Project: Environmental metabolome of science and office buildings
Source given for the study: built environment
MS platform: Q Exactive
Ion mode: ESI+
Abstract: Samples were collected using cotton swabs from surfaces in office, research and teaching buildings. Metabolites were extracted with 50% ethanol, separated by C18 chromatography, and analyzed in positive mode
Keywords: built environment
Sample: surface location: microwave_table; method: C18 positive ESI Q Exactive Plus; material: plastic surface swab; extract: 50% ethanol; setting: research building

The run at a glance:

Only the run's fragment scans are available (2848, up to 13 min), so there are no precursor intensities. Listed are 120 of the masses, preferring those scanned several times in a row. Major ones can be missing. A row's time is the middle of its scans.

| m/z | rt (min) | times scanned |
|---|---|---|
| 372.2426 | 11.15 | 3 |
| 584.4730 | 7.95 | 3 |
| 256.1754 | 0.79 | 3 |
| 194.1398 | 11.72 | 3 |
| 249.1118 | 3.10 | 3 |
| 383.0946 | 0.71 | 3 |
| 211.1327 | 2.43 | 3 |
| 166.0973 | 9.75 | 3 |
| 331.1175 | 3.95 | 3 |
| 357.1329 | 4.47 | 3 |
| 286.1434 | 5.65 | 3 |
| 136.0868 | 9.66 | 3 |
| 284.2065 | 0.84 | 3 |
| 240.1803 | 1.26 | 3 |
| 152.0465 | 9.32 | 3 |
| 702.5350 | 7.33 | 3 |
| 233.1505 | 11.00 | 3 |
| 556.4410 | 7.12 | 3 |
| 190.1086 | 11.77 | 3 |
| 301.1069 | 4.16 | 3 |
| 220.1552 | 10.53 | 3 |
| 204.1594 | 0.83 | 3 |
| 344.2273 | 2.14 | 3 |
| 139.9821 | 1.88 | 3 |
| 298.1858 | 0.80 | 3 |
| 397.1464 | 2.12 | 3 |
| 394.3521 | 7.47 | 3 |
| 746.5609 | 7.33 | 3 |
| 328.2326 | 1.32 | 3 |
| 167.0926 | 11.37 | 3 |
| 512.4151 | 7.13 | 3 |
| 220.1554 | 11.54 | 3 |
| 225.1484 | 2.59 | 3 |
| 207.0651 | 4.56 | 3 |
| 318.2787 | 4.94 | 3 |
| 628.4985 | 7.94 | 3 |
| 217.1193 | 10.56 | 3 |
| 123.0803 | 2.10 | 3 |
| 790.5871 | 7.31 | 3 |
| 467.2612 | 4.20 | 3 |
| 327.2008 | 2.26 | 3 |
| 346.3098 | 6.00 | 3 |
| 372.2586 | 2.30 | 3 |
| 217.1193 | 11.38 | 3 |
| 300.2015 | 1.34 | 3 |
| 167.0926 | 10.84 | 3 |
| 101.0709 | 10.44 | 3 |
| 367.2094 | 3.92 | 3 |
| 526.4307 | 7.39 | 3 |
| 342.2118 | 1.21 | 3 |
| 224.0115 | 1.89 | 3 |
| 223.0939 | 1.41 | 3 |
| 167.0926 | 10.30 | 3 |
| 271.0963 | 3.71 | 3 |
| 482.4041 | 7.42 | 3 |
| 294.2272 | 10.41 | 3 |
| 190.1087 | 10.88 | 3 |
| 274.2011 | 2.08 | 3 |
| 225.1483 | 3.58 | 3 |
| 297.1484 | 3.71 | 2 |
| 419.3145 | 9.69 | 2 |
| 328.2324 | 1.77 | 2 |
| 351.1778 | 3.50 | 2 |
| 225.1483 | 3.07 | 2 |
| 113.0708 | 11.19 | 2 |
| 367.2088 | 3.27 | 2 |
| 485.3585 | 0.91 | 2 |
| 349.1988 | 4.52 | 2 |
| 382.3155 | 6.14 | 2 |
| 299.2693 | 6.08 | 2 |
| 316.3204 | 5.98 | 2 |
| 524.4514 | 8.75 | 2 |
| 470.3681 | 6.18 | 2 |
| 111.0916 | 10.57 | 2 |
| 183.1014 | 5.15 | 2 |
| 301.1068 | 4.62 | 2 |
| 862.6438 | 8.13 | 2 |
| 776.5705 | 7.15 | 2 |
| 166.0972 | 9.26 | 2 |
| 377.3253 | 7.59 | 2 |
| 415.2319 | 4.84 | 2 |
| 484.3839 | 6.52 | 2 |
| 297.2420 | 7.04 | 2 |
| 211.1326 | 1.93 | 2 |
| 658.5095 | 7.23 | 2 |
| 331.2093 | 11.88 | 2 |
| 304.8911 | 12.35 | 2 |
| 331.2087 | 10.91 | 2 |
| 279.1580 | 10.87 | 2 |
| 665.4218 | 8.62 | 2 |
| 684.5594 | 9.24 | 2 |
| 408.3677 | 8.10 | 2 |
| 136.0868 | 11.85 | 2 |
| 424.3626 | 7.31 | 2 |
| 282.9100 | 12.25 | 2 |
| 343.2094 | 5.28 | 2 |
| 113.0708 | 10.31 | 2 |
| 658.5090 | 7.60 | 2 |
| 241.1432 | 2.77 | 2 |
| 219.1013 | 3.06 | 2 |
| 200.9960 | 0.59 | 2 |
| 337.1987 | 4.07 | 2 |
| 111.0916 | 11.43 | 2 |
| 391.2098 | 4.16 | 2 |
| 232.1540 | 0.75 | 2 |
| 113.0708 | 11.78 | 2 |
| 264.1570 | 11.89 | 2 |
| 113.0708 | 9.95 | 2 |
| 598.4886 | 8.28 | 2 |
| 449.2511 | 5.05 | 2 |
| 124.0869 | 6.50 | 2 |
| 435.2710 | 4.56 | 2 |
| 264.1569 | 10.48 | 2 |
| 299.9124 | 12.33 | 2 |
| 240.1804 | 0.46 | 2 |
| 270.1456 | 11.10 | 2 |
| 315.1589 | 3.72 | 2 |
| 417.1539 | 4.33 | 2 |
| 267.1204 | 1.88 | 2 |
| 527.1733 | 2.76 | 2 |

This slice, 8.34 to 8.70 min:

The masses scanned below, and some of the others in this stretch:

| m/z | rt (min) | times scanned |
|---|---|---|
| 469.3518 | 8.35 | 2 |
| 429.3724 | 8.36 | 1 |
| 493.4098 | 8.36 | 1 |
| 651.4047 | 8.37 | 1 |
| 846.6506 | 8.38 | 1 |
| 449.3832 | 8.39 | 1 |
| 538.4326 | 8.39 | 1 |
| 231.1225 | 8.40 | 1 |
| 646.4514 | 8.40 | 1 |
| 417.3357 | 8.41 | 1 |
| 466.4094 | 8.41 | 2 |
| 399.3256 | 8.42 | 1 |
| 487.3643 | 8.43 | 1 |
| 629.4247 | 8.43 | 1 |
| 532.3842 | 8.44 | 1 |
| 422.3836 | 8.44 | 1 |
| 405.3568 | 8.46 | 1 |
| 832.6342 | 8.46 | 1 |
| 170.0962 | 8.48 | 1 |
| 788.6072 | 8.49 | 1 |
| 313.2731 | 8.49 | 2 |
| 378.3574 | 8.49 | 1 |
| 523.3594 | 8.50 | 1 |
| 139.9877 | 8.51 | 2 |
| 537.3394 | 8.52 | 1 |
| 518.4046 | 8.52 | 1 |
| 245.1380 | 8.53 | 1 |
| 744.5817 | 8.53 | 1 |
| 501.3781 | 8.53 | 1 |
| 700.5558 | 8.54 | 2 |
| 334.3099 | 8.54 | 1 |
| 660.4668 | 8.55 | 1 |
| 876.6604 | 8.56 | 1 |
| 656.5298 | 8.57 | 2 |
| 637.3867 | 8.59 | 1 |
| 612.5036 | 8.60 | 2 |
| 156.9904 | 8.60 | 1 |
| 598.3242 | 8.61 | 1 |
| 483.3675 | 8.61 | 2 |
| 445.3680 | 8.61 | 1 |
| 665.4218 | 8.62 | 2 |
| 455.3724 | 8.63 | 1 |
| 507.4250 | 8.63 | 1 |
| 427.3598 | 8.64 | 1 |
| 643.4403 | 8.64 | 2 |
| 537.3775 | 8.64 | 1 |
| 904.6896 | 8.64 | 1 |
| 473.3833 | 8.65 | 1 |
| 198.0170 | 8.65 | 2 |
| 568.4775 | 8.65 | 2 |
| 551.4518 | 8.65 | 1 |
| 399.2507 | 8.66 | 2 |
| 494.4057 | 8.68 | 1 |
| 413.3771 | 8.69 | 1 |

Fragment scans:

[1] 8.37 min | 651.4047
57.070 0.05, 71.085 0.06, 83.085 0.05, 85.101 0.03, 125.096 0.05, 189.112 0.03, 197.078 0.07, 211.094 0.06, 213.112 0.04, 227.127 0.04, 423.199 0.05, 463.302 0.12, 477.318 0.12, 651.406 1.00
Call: Best ion formula, uncertain: C34H60NaO10+. This ion alone may not settle the call. (p = 0.55).
Peak formulas, by exact mass: 57.070 C4H9+; 71.085 C5H11+; 83.085 C6H11+; 85.101 C6H13+; 125.096 C8H13O+; 189.112 C9H17O4+; 197.078 C8H14NaO4+; 211.094 C9H16NaO4+; 213.112 C11H17O4+; 227.127 C12H19O4+; 423.199 C20H32NaO8+; 463.302 C25H44NaO6+ (loss of C9H16O4); 477.318 C26H46NaO6+ (loss of C8H14O4); 651.406 C34H60NaO10+ (precursor)

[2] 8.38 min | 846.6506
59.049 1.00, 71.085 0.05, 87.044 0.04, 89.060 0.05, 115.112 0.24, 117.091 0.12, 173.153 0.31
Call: Likely formula C43H88O14 ([M+NH4]+, ion C43H92NO14+). (p = 0.77). Likely class: Organooxygen compounds. This scan alone may not settle the call.
Peak formulas, by exact mass: 59.049 C3H7O+; 71.085 C5H11+; 87.044 C4H7O2+; 89.060 C4H9O2+; 115.112 C7H15O+; 117.091 C6H13O2+; 173.153 C10H21O2+
Chance of each structure for C43H88O14 [M+NH4]+: CCCCCCCCCCCCOCC(C)OCC(C)OCC(C)OCC(C)OCC(C)OCCOCCOCCOCCOCCOCCOCCOCCO (in silico) 0.10; other 0.90

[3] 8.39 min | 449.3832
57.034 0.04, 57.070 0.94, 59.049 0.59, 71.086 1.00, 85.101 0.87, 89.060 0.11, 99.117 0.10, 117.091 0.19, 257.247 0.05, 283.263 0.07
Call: Likely formula C25H52O6 ([M+H]+, ion C25H53O6+). (p = 0.95).
Peak formulas, by exact mass: 57.034 C3H5O+; 57.070 C4H9+; 59.049 C3H7O+; 71.086 C5H11+; 85.101 C6H13+; 99.117 C7H15+; 117.091 C6H13O2+; 257.247 C16H33O2+ (loss of C9H20O4)
Chance of each structure for C25H52O6 [M+H]+: CCCCCCCCCCCCOCC(C)OCC(C)OCC(C)OCCOCCO 0.13; CCCCCCCCCCOCC(C)OCC(C)OCC(C)OCC(C)OCC(C)O (in silico) 0.06; CCCCCCCCCCOC(C)COC(C)COC(C)COC(C)COC(C)CO 0.04; other 0.77

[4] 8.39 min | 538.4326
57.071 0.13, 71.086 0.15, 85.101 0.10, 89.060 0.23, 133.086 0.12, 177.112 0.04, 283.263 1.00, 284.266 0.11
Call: Tentatively CCCCCCCCCCCCCCCC(=O)OCCOCCOCCOCCOCCOCCO or a related isomer (C28H56O8, [M+NH4]+). (p = 0.57).
Peak formulas, by exact mass: 71.086 C5H11+; 85.101 C6H13+; 283.263 C18H35O2+

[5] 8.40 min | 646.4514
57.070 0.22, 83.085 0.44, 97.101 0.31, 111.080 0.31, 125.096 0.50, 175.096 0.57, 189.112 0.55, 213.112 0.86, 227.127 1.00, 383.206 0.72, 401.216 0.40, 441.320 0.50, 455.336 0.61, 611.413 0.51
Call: Best ion formula, uncertain: C34H64NO10+.
Peak formulas, by exact mass: 57.070 C4H9+; 83.085 C6H11+; 97.101 C7H13+; 111.080 C7H11O+; 125.096 C8H13O+; 175.096 C8H15O4+; 189.112 C9H17O4+; 213.112 C11H17O4+; 227.127 C12H19O4+; 401.216 C20H33O8+; 441.320 C25H45O6+; 455.336 C26H47O6+ (loss of C8H17NO4); 611.413 C34H59O9+ (loss of H2O + NH3)

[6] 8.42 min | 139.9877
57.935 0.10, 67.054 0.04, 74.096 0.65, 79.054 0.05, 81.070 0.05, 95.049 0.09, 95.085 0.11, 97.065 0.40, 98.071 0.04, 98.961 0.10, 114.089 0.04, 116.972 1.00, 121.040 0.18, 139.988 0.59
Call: Likely inorganic or metal-containing ion. This scan alone may not settle the call. (p = 0.78)

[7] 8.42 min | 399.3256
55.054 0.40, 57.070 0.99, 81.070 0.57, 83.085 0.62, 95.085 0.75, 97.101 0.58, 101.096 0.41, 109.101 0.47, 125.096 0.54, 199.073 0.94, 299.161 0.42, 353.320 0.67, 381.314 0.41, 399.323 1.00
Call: Losses from the precursor: CH2O2 to 353.320. By mass alone: 125.096 C8H13O+, 109.101 C8H13+, 101.096 C6H13O+, 97.101 C7H13+, 95.085 C7H11+, 83.085 C6H11+, 81.070 C6H9+, 57.070 C4H9+, 55.054 C4H7+.

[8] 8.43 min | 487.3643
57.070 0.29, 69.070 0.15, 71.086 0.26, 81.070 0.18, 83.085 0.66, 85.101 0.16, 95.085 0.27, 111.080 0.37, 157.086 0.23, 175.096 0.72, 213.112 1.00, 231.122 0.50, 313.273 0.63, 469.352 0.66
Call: Best ion formula, uncertain: C27H51O7+.
Peak formulas, by exact mass: 57.070 C4H9+; 69.070 C5H9+; 71.086 C5H11+; 81.070 C6H9+; 83.085 C6H11+; 85.101 C6H13+; 95.085 C7H11+; 111.080 C7H11O+; 157.086 C8H13O3+; 175.096 C8H15O4+; 213.112 C11H17O4+; 231.122 C11H19O5+; 313.273 C19H37O3+ (loss of C8H14O4); 469.352 C27H49O6+ (loss of H2O)

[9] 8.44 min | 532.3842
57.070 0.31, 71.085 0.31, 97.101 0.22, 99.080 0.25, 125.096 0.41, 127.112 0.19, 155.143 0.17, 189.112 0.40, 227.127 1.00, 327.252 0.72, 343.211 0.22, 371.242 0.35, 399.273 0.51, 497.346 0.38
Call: Best ion formula, uncertain: C28H54NO8+.
Peak formulas, by exact mass: 57.070 C4H9+; 71.085 C5H11+; 97.101 C7H13+; 99.080 C6H11O+; 125.096 C8H13O+; 127.112 C8H15O+; 155.143 C10H19O+; 189.112 C9H17O4+; 227.127 C12H19O4+; 327.252 C19H35O4+; 343.211 C18H31O6+ (loss of C10H23NO2); 371.242 C20H35O6+ (loss of C8H19NO2); 399.273 C22H39O6+ (loss of C6H15NO2); 497.346 C28H49O7+ (loss of H2O + NH3)

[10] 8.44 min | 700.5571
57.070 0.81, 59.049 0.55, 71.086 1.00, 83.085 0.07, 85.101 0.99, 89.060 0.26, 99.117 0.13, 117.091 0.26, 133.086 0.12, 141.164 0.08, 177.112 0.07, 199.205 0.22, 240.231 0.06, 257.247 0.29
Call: Likely formula C36H74O11 ([M+NH4]+, ion C36H78NO11+). (p = 0.94). Likely class: Organooxygen compounds.
Peak formulas, by exact mass: 57.070 C4H9+; 59.049 C3H7O+; 71.086 C5H11+; 83.085 C6H11+; 85.101 C6H13+; 89.060 C4H9O2+; 99.117 C7H15+; 117.091 C6H13O2+; 133.086 C6H13O3+; 141.164 C10H21+; 177.112 C8H17O4+; 199.205 C13H27O+; 240.231 C15H30NO+; 257.247 C16H33O2+

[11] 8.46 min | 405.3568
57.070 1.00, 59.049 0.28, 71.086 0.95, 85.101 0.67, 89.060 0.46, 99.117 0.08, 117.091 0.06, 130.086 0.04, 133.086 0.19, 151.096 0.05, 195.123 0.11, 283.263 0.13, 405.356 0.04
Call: Likely formula C23H48O5 ([M+H]+, ion C23H49O5+). (p = 0.79).
Peak formulas, by exact mass: 57.070 C4H9+; 59.049 C3H7O+; 71.086 C5H11+; 85.101 C6H13+; 99.117 C7H15+; 117.091 C6H13O2+; 151.096 C6H15O4+; 195.123 C8H19O5+; 405.356 C23H49O5+ (precursor)

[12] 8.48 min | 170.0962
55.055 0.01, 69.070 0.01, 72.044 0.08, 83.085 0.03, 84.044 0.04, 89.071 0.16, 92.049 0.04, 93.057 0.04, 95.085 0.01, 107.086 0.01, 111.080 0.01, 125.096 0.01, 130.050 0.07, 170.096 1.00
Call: The ion is C12H12N+.

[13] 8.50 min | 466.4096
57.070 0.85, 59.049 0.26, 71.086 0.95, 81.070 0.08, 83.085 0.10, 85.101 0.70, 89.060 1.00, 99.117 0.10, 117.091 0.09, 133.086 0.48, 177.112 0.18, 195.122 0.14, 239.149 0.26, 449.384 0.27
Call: Appears at about the same time as scan 3, and the two masses fit one molecule, C25H52O6, as [M+H]+ there and [M+NH4]+ here. Tentatively CCCCCCCCCCCCCCCOCCOCCOCCOCCOCCO or a related isomer (C25H52O6, [M+NH4]+). (p = 0.51).
Peak formulas, by exact mass: 57.070 C4H9+; 59.049 C3H7O+; 71.086 C5H11+; 81.070 C6H9+; 83.085 C6H11+; 85.101 C6H13+; 99.117 C7H15+; 117.091 C6H13O2+; 195.122 C8H19O5+; 239.149 C10H23O6+; 449.384 C25H53O6+ (loss of NH3)
Chance of each structure for C25H52O6 [M+NH4]+: CCCCCCCCCCCCCCCOCCOCCOCCOCCOCCO 0.13; CCCCCCCCCCCCCOCC(C)OCC(C)OCCOCCOCCO 0.05; other 0.82

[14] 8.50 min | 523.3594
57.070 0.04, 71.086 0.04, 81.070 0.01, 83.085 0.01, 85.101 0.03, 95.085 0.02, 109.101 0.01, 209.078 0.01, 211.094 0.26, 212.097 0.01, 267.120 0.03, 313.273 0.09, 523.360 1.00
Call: Best ion formula, uncertain: C28H52NaO7+.
Peak formulas, by exact mass: 57.070 C4H9+; 71.086 C5H11+; 81.070 C6H9+; 83.085 C6H11+; 85.101 C6H13+; 95.085 C7H11+; 109.101 C8H13+; 209.078 C9H14NaO4+; 211.094 C9H16NaO4+; 267.120 C12H20NaO5+; 313.273 C19H37O3+; 523.360 C28H52NaO7+ (precursor)

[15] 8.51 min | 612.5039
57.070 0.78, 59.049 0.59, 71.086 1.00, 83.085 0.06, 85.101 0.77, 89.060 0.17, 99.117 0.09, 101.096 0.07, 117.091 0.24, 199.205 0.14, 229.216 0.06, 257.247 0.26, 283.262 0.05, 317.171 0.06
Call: Tentatively CCCCCCCCCCCCOCC(C)OCC(C)OCC(C)OCC(C)OCCOCCOCCOCCO or a related isomer (C32H66O9, [M+NH4]+). (p = 0.55).
Peak formulas, by exact mass: 57.070 C4H9+; 59.049 C3H7O+; 71.086 C5H11+; 83.085 C6H11+; 85.101 C6H13+; 99.117 C7H15+; 101.096 C6H13O+; 117.091 C6H13O2+; 199.205 C13H27O+; 229.216 C14H29O2+; 257.247 C16H33O2+; 283.262 C18H35O2+

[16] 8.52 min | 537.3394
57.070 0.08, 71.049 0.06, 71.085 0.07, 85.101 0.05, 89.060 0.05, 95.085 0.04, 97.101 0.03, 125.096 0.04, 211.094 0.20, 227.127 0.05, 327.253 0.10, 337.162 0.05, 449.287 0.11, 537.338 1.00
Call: Best ion formula, uncertain: C28H50NaO8+.
Peak formulas, by exact mass: 57.070 C4H9+; 71.049 C4H7O+; 71.085 C5H11+; 85.101 C6H13+; 95.085 C7H11+; 97.101 C7H13+; 125.096 C8H13O+; 211.094 C9H16NaO4+; 227.127 C12H19O4+; 327.253 C19H35O4+; 337.162 C16H26NaO6+; 449.287 C24H42NaO6+ (loss of C4H8O2); 537.338 C28H50NaO8+ (precursor)

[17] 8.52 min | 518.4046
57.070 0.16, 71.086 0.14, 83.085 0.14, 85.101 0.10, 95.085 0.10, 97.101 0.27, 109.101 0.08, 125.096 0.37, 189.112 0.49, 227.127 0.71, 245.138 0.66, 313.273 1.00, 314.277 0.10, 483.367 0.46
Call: Best ion formula, uncertain: C28H56NO7+.
Peak formulas, by exact mass: 57.070 C4H9+; 71.086 C5H11+; 83.085 C6H11+; 85.101 C6H13+; 95.085 C7H11+; 97.101 C7H13+; 109.101 C8H13+; 125.096 C8H13O+; 189.112 C9H17O4+; 227.127 C12H19O4+; 245.138 C12H21O5+; 313.273 C19H37O3+; 483.367 C28H51O6+ (loss of H2O + NH3)

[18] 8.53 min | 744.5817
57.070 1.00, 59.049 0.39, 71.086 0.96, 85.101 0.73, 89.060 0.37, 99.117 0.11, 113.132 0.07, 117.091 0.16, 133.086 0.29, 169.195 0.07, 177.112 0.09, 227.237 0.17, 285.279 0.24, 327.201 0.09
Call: Likely formula C38H78O12 ([M+NH4]+, ion C38H82NO12+). (p = 0.89). Likely class: Organooxygen compounds.
Peak formulas, by exact mass: 57.070 C4H9+; 59.049 C3H7O+; 71.086 C5H11+; 85.101 C6H13+; 89.060 C4H9O2+; 99.117 C7H15+; 113.132 C8H17+; 117.091 C6H13O2+; 133.086 C6H13O3+; 169.195 C12H25+; 177.112 C8H17O4+; 227.237 C15H31O+; 285.279 C18H37O2+; 327.201 C14H31O8+
Chance of each structure for C38H78O12 [M+NH4]+: CCCCCCCCCCCCOCC(C)OCC(C)OCC(C)OCC(C)OCCOCCOCCOCCOCCOCCOCCO (in silico) 0.15; other 0.85

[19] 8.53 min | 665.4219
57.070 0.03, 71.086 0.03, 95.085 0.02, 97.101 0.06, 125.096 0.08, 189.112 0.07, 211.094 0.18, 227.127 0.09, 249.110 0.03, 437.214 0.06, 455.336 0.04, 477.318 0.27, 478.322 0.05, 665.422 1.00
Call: Best ion formula, uncertain: C35H62NaO10+.
Peak formulas, by exact mass: 57.070 C4H9+; 71.086 C5H11+; 95.085 C7H11+; 97.101 C7H13+; 125.096 C8H13O+; 189.112 C9H17O4+; 211.094 C9H16NaO4+; 227.127 C12H19O4+; 249.110 C12H18NaO4+; 437.214 C21H34NaO8+; 455.336 C26H47O6+; 477.318 C26H46NaO6+ (loss of C9H16O4); 665.422 C35H62NaO10+ (precursor)

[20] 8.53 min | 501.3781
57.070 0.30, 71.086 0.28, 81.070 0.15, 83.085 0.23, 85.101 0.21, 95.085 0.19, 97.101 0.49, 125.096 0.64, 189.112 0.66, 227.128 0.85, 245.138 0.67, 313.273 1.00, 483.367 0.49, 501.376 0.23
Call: Best ion formula, uncertain: C28H53O7+.
Peak formulas, by exact mass: 57.070 C4H9+; 71.086 C5H11+; 81.070 C6H9+; 83.085 C6H11+; 85.101 C6H13+; 95.085 C7H11+; 97.101 C7H13+; 125.096 C8H13O+; 189.112 C9H17O4+; 227.128 C12H19O4+; 245.138 C12H21O5+; 313.273 C19H37O3+ (loss of C9H16O4); 483.367 C28H51O6+ (loss of H2O); 501.376 C28H53O7+ (precursor)

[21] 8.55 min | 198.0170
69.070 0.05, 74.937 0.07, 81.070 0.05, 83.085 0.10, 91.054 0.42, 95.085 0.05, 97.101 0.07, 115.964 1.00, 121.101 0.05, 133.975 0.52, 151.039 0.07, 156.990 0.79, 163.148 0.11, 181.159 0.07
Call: Unknown.

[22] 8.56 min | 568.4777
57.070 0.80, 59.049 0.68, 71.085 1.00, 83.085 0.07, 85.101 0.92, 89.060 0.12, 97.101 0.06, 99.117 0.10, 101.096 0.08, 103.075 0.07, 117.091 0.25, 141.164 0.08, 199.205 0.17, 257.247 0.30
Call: Tentatively CCCCCCCCCCCCOCC(C)OCC(C)OCC(C)OCC(C)OCCOCCOCCO or a related isomer (C30H62O8, [M+NH4]+). (p = 0.51).
Peak formulas, by exact mass: 57.070 C4H9+; 59.049 C3H7O+; 71.085 C5H11+; 83.085 C6H11+; 85.101 C6H13+; 97.101 C7H13+; 99.117 C7H15+; 101.096 C6H13O+; 103.075 C5H11O2+; 117.091 C6H13O2+; 141.164 C10H21+; 199.205 C13H27O+; 257.247 C16H33O2+
Chance of each structure for C30H62O8 [M+NH4]+: CCCCCCCCCCCCOCC(C)OCC(C)OCC(C)OCC(C)OCCOCCOCCO 0.21; CCCCCCCCCCCCCOCC(C)OCC(C)OCC(C)OCCOCCOCCOCCO 0.14; other 0.65

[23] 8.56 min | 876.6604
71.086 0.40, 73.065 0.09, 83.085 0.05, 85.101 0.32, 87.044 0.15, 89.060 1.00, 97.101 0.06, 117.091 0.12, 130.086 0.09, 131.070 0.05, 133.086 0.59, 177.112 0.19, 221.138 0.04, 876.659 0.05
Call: Tentatively CCCCCCCCCCCCCCCCOCCOCCOCCOCCOCCOCCOCCOCCOCCOCCOCCOCCOCCOCCO or a related isomer (C44H90O15, [M+NH4]+). (p = 0.52).
Peak formulas, by exact mass: 71.086 C5H11+; 73.065 C4H9O+; 83.085 C6H11+; 85.101 C6H13+; 87.044 C4H7O2+; 89.060 C4H9O2+; 97.101 C7H13+; 117.091 C6H13O2+; 131.070 C6H11O3+; 133.086 C6H13O3+; 177.112 C8H17O4+; 221.138 C10H21O5+; 876.659 C44H94NO15+ (precursor)
Chance of each structure for C44H90O15 [M+NH4]+: CCCCCCCCCCCCCCCCOCCOCCOCCOCCOCCOCCOCCOCCOCCOCCOCCOCCOCCOCCO 0.43; other 0.57

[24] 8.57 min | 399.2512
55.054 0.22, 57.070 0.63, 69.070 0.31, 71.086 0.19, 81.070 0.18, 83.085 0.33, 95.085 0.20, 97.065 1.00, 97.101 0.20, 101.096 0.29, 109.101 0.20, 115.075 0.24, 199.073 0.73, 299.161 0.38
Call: [M+H]+ of C18H39O7P; best candidate, uncertain: Tri(butoxyethyl)phosphate, CCCCOCCOP(=O)(OCCOCCCC)OCCOCCCC. This scan alone may not settle the call. (p = 0.51).
Peak formulas, by exact mass: 55.054 C4H7+; 57.070 C4H9+; 69.070 C5H9+; 71.086 C5H11+; 81.070 C6H9+; 83.085 C6H11+; 95.085 C7H11+; 97.065 C6H9O+; 97.101 C7H13+; 101.096 C6H13O+; 109.101 C8H13+; 115.075 C6H11O2+; 199.073 C6H16O5P+; 299.161 C12H28O6P+ (loss of C6H12O)
Chance of each structure for C18H39O7P [M+H]+: Tri(butoxyethyl)phosphate, CCCCOCCOP(=O)(OCCOCCCC)OCCOCCCC 0.51; other 0.49

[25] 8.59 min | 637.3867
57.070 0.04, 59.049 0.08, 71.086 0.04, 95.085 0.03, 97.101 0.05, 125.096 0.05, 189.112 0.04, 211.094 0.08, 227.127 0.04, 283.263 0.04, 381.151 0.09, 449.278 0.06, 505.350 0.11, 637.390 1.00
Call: By mass alone: 125.096 C8H13O+, 97.101 C7H13+, 95.085 C7H11+, 71.086 C5H11+, 59.049 C3H7O+, 57.070 C4H9+.

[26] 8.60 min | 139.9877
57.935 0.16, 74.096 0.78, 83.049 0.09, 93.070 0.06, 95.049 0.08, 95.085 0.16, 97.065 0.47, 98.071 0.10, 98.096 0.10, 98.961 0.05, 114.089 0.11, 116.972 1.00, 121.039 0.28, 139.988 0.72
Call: Likely inorganic or metal-containing ion. This scan alone may not settle the call. (p = 0.78)

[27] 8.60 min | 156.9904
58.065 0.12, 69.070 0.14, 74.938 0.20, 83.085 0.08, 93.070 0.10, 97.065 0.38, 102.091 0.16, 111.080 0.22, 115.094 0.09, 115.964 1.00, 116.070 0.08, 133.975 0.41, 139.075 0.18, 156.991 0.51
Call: Likely inorganic or metal-containing ion. This scan alone may not settle the call. (p = 0.78)

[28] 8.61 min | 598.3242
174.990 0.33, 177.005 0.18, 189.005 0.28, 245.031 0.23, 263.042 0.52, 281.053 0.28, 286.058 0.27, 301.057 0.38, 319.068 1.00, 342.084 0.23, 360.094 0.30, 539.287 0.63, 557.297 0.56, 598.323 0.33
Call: Best ion formula, uncertain: C27H52NO11S+. The call may need more than this one scan. (p = 0.59).
Peak formulas, by exact mass: 174.990 C2H7O7S+; 281.053 C12H11NO7+•; 286.058 C8H16NO8S+; 342.084 C11H20NO9S+; 360.094 C11H22NO10S+; 539.287 C25H47O10S+ (loss of C2H5NO); 557.297 C25H49O11S+ (loss of C2H3N); 598.323 C27H52NO11S+ (precursor)

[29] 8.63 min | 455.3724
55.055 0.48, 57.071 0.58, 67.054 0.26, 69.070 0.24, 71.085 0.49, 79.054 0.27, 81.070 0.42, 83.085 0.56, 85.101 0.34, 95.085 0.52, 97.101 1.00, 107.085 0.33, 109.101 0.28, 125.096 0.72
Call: Best ion formula, uncertain: C27H51O5+. (p = 0.88).
Peak formulas, by exact mass: 55.055 C4H7+; 57.071 C4H9+; 67.054 C5H7+; 69.070 C5H9+; 71.085 C5H11+; 79.054 C6H7+; 81.070 C6H9+; 83.085 C6H11+; 85.101 C6H13+; 95.085 C7H11+; 97.101 C7H13+; 107.085 C8H11+; 109.101 C8H13+; 125.096 C8H13O+

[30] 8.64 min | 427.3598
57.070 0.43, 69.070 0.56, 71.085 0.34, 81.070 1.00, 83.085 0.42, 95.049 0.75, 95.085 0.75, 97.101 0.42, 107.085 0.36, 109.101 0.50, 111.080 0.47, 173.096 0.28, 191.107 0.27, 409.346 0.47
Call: Tentative formulas, best first: C26H51O2S+ 0.68. If C26H51O2S+: assigned product ions: 111.080 C7H11O+, 109.101 C8H13+, 107.085 C8H11+, 97.101 C7H13+, 95.085 C7H11+, 95.049 C6H7O+, 83.085 C6H11+, 81.070 C6H9+, 71.085 C5H11+, 69.070 C5H9+, 57.070 C4H9+.

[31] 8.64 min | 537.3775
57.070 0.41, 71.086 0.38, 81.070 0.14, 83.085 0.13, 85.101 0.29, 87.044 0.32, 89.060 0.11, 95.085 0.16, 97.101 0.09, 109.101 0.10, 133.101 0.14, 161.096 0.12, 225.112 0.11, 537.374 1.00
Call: Best ion formula, uncertain: C29H54NaO7+.
Peak formulas, by exact mass: 57.070 C4H9+; 71.086 C5H11+; 81.070 C6H9+; 83.085 C6H11+; 85.101 C6H13+; 87.044 C4H7O2+; 95.085 C7H11+; 97.101 C7H13+; 109.101 C8H13+; 133.101 C10H13+; 161.096 C11H13O+; 225.112 C12H17O4+; 537.374 C29H54NaO7+ (precursor)

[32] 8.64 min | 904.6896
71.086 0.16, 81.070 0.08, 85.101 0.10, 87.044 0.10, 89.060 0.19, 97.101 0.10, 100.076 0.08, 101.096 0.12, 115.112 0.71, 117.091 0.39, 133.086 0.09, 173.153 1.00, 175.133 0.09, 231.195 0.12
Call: Best ion formula, uncertain: C46H98NO15+. (p = 0.66).
Peak formulas, by exact mass: 71.086 C5H11+; 81.070 C6H9+; 85.101 C6H13+; 87.044 C4H7O2+; 89.060 C4H9O2+; 97.101 C7H13+; 101.096 C6H13O+; 115.112 C7H15O+; 117.091 C6H13O2+; 133.086 C6H13O3+; 173.153 C10H21O2+; 175.133 C9H19O3+; 231.195 C13H27O3+
Chance of each structure for C46H94O15 [M+NH4]+: CCCCOCC(C)OCC(C)OCC(C)OCC(C)OCC(C)OCC(C)OCC(C)OCC(C)OCC(C)OCC(C)OCC(C)OCC(C)OCC(C)OCC(C)O 0.43; CCCCOC(C)COC(C)COC(C)COC(C)COC(C)COC(C)COC(C)COC(C)COC(C)COC(C)COC(C)COC(C)COC(C)COC(C)CO 0.09; other 0.48

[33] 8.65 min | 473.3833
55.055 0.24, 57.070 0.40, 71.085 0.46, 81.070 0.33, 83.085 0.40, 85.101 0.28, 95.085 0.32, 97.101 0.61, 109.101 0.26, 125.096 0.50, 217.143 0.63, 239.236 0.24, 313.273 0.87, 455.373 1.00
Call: Best ion formula, uncertain: C27H53O6+.
Peak formulas, by exact mass: 55.055 C4H7+; 57.070 C4H9+; 71.085 C5H11+; 81.070 C6H9+; 83.085 C6H11+; 85.101 C6H13+; 95.085 C7H11+; 97.101 C7H13+; 109.101 C8H13+; 125.096 C8H13O+; 217.143 C11H21O4+; 239.236 C16H31O+; 313.273 C19H37O3+ (loss of C8H16O3); 455.373 C27H51O5+ (loss of H2O)

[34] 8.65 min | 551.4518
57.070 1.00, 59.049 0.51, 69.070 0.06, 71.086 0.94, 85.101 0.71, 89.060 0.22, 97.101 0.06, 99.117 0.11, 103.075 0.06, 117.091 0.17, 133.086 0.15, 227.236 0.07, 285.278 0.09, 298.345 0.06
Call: Appears at about the same time as scan 22, and the two masses fit one molecule, C30H62O8, as [M+NH4]+ there and [M+H]+ here. So this ion is probably C30H63O8+.
Peak formulas, by exact mass: 57.070 C4H9+; 59.049 C3H7O+; 69.070 C5H9+; 71.086 C5H11+; 85.101 C6H13+; 97.101 C7H13+; 99.117 C7H15+; 103.075 C5H11O2+; 117.091 C6H13O2+; 227.236 C15H31O+; 285.278 C18H37O2+
Chance of each structure for C30H62O8 [M+H]+: CCCCCCCCCCCCCOCC(C)OCC(C)OCC(C)OCCOCCOCCOCCO 0.15; CCCCCCCCCCCCOCC(C)OCC(C)OCC(C)OCC(C)OCCOCCOCCO 0.09; CCCCCCCCCCCCCCOCC(C)OCC(C)OCCOCCOCCOCCOCCO 0.06; CCCCCCCCCCCCCCCOCC(C)OCCOCCOCCOCCOCCOCCO 0.03; CCCCCCCCCCCCCCCCOCCOCCOCCOCCOCCOCCOCCO 0.03; other 0.64

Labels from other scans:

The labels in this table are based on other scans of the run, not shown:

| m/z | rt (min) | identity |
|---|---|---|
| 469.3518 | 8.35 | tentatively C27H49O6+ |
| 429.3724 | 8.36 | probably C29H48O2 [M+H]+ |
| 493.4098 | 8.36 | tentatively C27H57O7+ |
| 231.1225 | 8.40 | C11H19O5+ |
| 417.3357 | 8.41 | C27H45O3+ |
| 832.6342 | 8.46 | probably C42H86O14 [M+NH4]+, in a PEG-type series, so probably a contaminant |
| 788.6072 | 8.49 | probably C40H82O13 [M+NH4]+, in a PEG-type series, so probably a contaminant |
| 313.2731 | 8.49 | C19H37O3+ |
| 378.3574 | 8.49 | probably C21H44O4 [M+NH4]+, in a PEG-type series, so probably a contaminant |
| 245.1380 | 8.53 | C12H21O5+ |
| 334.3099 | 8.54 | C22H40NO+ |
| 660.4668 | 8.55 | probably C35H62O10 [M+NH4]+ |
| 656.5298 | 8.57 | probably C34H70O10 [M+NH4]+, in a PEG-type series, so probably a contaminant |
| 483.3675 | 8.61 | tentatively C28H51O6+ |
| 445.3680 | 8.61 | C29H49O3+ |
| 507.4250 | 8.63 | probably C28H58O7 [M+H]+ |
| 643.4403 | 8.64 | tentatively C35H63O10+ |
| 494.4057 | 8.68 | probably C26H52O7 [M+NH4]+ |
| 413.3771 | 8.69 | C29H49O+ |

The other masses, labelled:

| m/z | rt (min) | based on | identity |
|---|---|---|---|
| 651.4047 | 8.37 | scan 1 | tentatively C34H60NaO10+ |
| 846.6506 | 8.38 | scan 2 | probably C43H88O14 [M+NH4]+, in a PEG-type series, so probably a contaminant |
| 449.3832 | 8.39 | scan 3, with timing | probably [M+H]+ of the molecule that gives 466.4094 (tentatively CCCCCCCCCCCCCCCOCCOCCOCCOCCOCCO or an isomer), usually a lab contaminant |
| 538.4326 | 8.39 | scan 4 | tentatively CCCCCCCCCCCCCCCC(=O)OCCOCCOCCOCCOCCOCCO or an isomer, C28H56O8 [M+NH4]+, usually a lab contaminant |
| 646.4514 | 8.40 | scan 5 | tentatively C34H64NO10+ |
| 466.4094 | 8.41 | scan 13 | tentatively CCCCCCCCCCCCCCCOCCOCCOCCOCCOCCO or an isomer, C25H52O6 [M+NH4]+, usually a lab contaminant |
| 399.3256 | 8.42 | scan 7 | not assigned |
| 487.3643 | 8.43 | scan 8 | tentatively C27H51O7+ |
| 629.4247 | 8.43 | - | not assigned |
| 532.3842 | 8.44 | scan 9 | tentatively C28H54NO8+ |
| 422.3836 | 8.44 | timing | probably [M+NH4]+ of the molecule that gives 405.3568 (C23H48O5) |
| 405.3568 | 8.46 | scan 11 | probably C23H48O5 [M+H]+ |
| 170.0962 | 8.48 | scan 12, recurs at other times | probably C12H12N+ (perhaps background, or a peak's tail) |
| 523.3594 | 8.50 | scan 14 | tentatively C28H52NaO7+ |
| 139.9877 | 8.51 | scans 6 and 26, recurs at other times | probably an inorganic or metal-containing ion (perhaps background, or a peak's tail) |
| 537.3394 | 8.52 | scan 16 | tentatively C28H50NaO8+ |
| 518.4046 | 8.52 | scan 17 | tentatively C28H56NO7+ |
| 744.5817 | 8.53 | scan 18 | probably C38H78O12 [M+NH4]+, in a PEG-type series, so probably a contaminant |
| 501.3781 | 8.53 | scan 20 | tentatively C28H53O7+ |
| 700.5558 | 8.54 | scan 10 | probably C36H74O11 [M+NH4]+, in a PEG-type series, so probably a contaminant |
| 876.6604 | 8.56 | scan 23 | tentatively CCCCCCCCCCCCCCCCOCCOCCOCCOCCOCCOCCOCCOCCOCCOCCOCCOCCOCCOCCO or an isomer, C44H90O15 [M+NH4]+, usually a lab contaminant |
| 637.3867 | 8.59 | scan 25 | not assigned |
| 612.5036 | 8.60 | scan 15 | tentatively CCCCCCCCCCCCOCC(C)OCC(C)OCC(C)OCC(C)OCCOCCOCCOCCO or an isomer, C32H66O9 [M+NH4]+, usually a lab contaminant |
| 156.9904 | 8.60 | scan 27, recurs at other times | probably an inorganic or metal-containing ion (perhaps background, or a peak's tail) |
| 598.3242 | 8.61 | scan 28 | tentatively C27H52NO11S+ |
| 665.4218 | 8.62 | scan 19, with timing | probably [M+Na]+ of the molecule that gives 660.4668 (C35H62O10) |
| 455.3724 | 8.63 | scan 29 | tentatively C27H51O5+ |
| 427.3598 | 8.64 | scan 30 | not assigned |
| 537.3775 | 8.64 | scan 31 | tentatively C29H54NaO7+ |
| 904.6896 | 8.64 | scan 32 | tentatively C46H98NO15+ |
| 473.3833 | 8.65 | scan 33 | tentatively C27H53O6+ |
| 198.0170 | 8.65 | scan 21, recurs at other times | not assigned (perhaps background, or a peak's tail) |
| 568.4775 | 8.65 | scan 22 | tentatively CCCCCCCCCCCCOCC(C)OCC(C)OCC(C)OCC(C)OCCOCCOCCO or an isomer, C30H62O8 [M+NH4]+, usually a lab contaminant |
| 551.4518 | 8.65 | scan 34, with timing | probably [M+H]+ of the molecule that gives 568.4775 (C30H62O8), usually a lab contaminant |
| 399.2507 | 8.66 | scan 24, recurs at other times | tentatively Tri(butoxyethyl)phosphate, C18H39O7P [M+H]+, usually a lab contaminant (perhaps background, or a peak's tail) |

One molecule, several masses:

- At 8.41 min, 2 masses probably come from one molecule, tentatively CCCCCCCCCCCCCCCOCCOCCOCCOCCOCCO or an isomer (C25H52O6), usually a lab contaminant: 466.4094 [M+NH4]+ and 449.3832 [M+H]+.
- At 8.46 min, 2 masses probably come from one molecule, C23H48O5: 405.3568 [M+H]+ and 422.3836 [M+NH4]+.
- At 8.55 min, 2 masses probably come from one molecule, C35H62O10: 660.4668 [M+NH4]+ and 665.4218 [M+Na]+.
- At 8.65 min, 2 masses probably come from one molecule, tentatively CCCCCCCCCCCCOCC(C)OCC(C)OCC(C)OCC(C)OCCOCCOCCO or an isomer (C30H62O8), usually a lab contaminant: 568.4775 [M+NH4]+ and 551.4518 [M+H]+.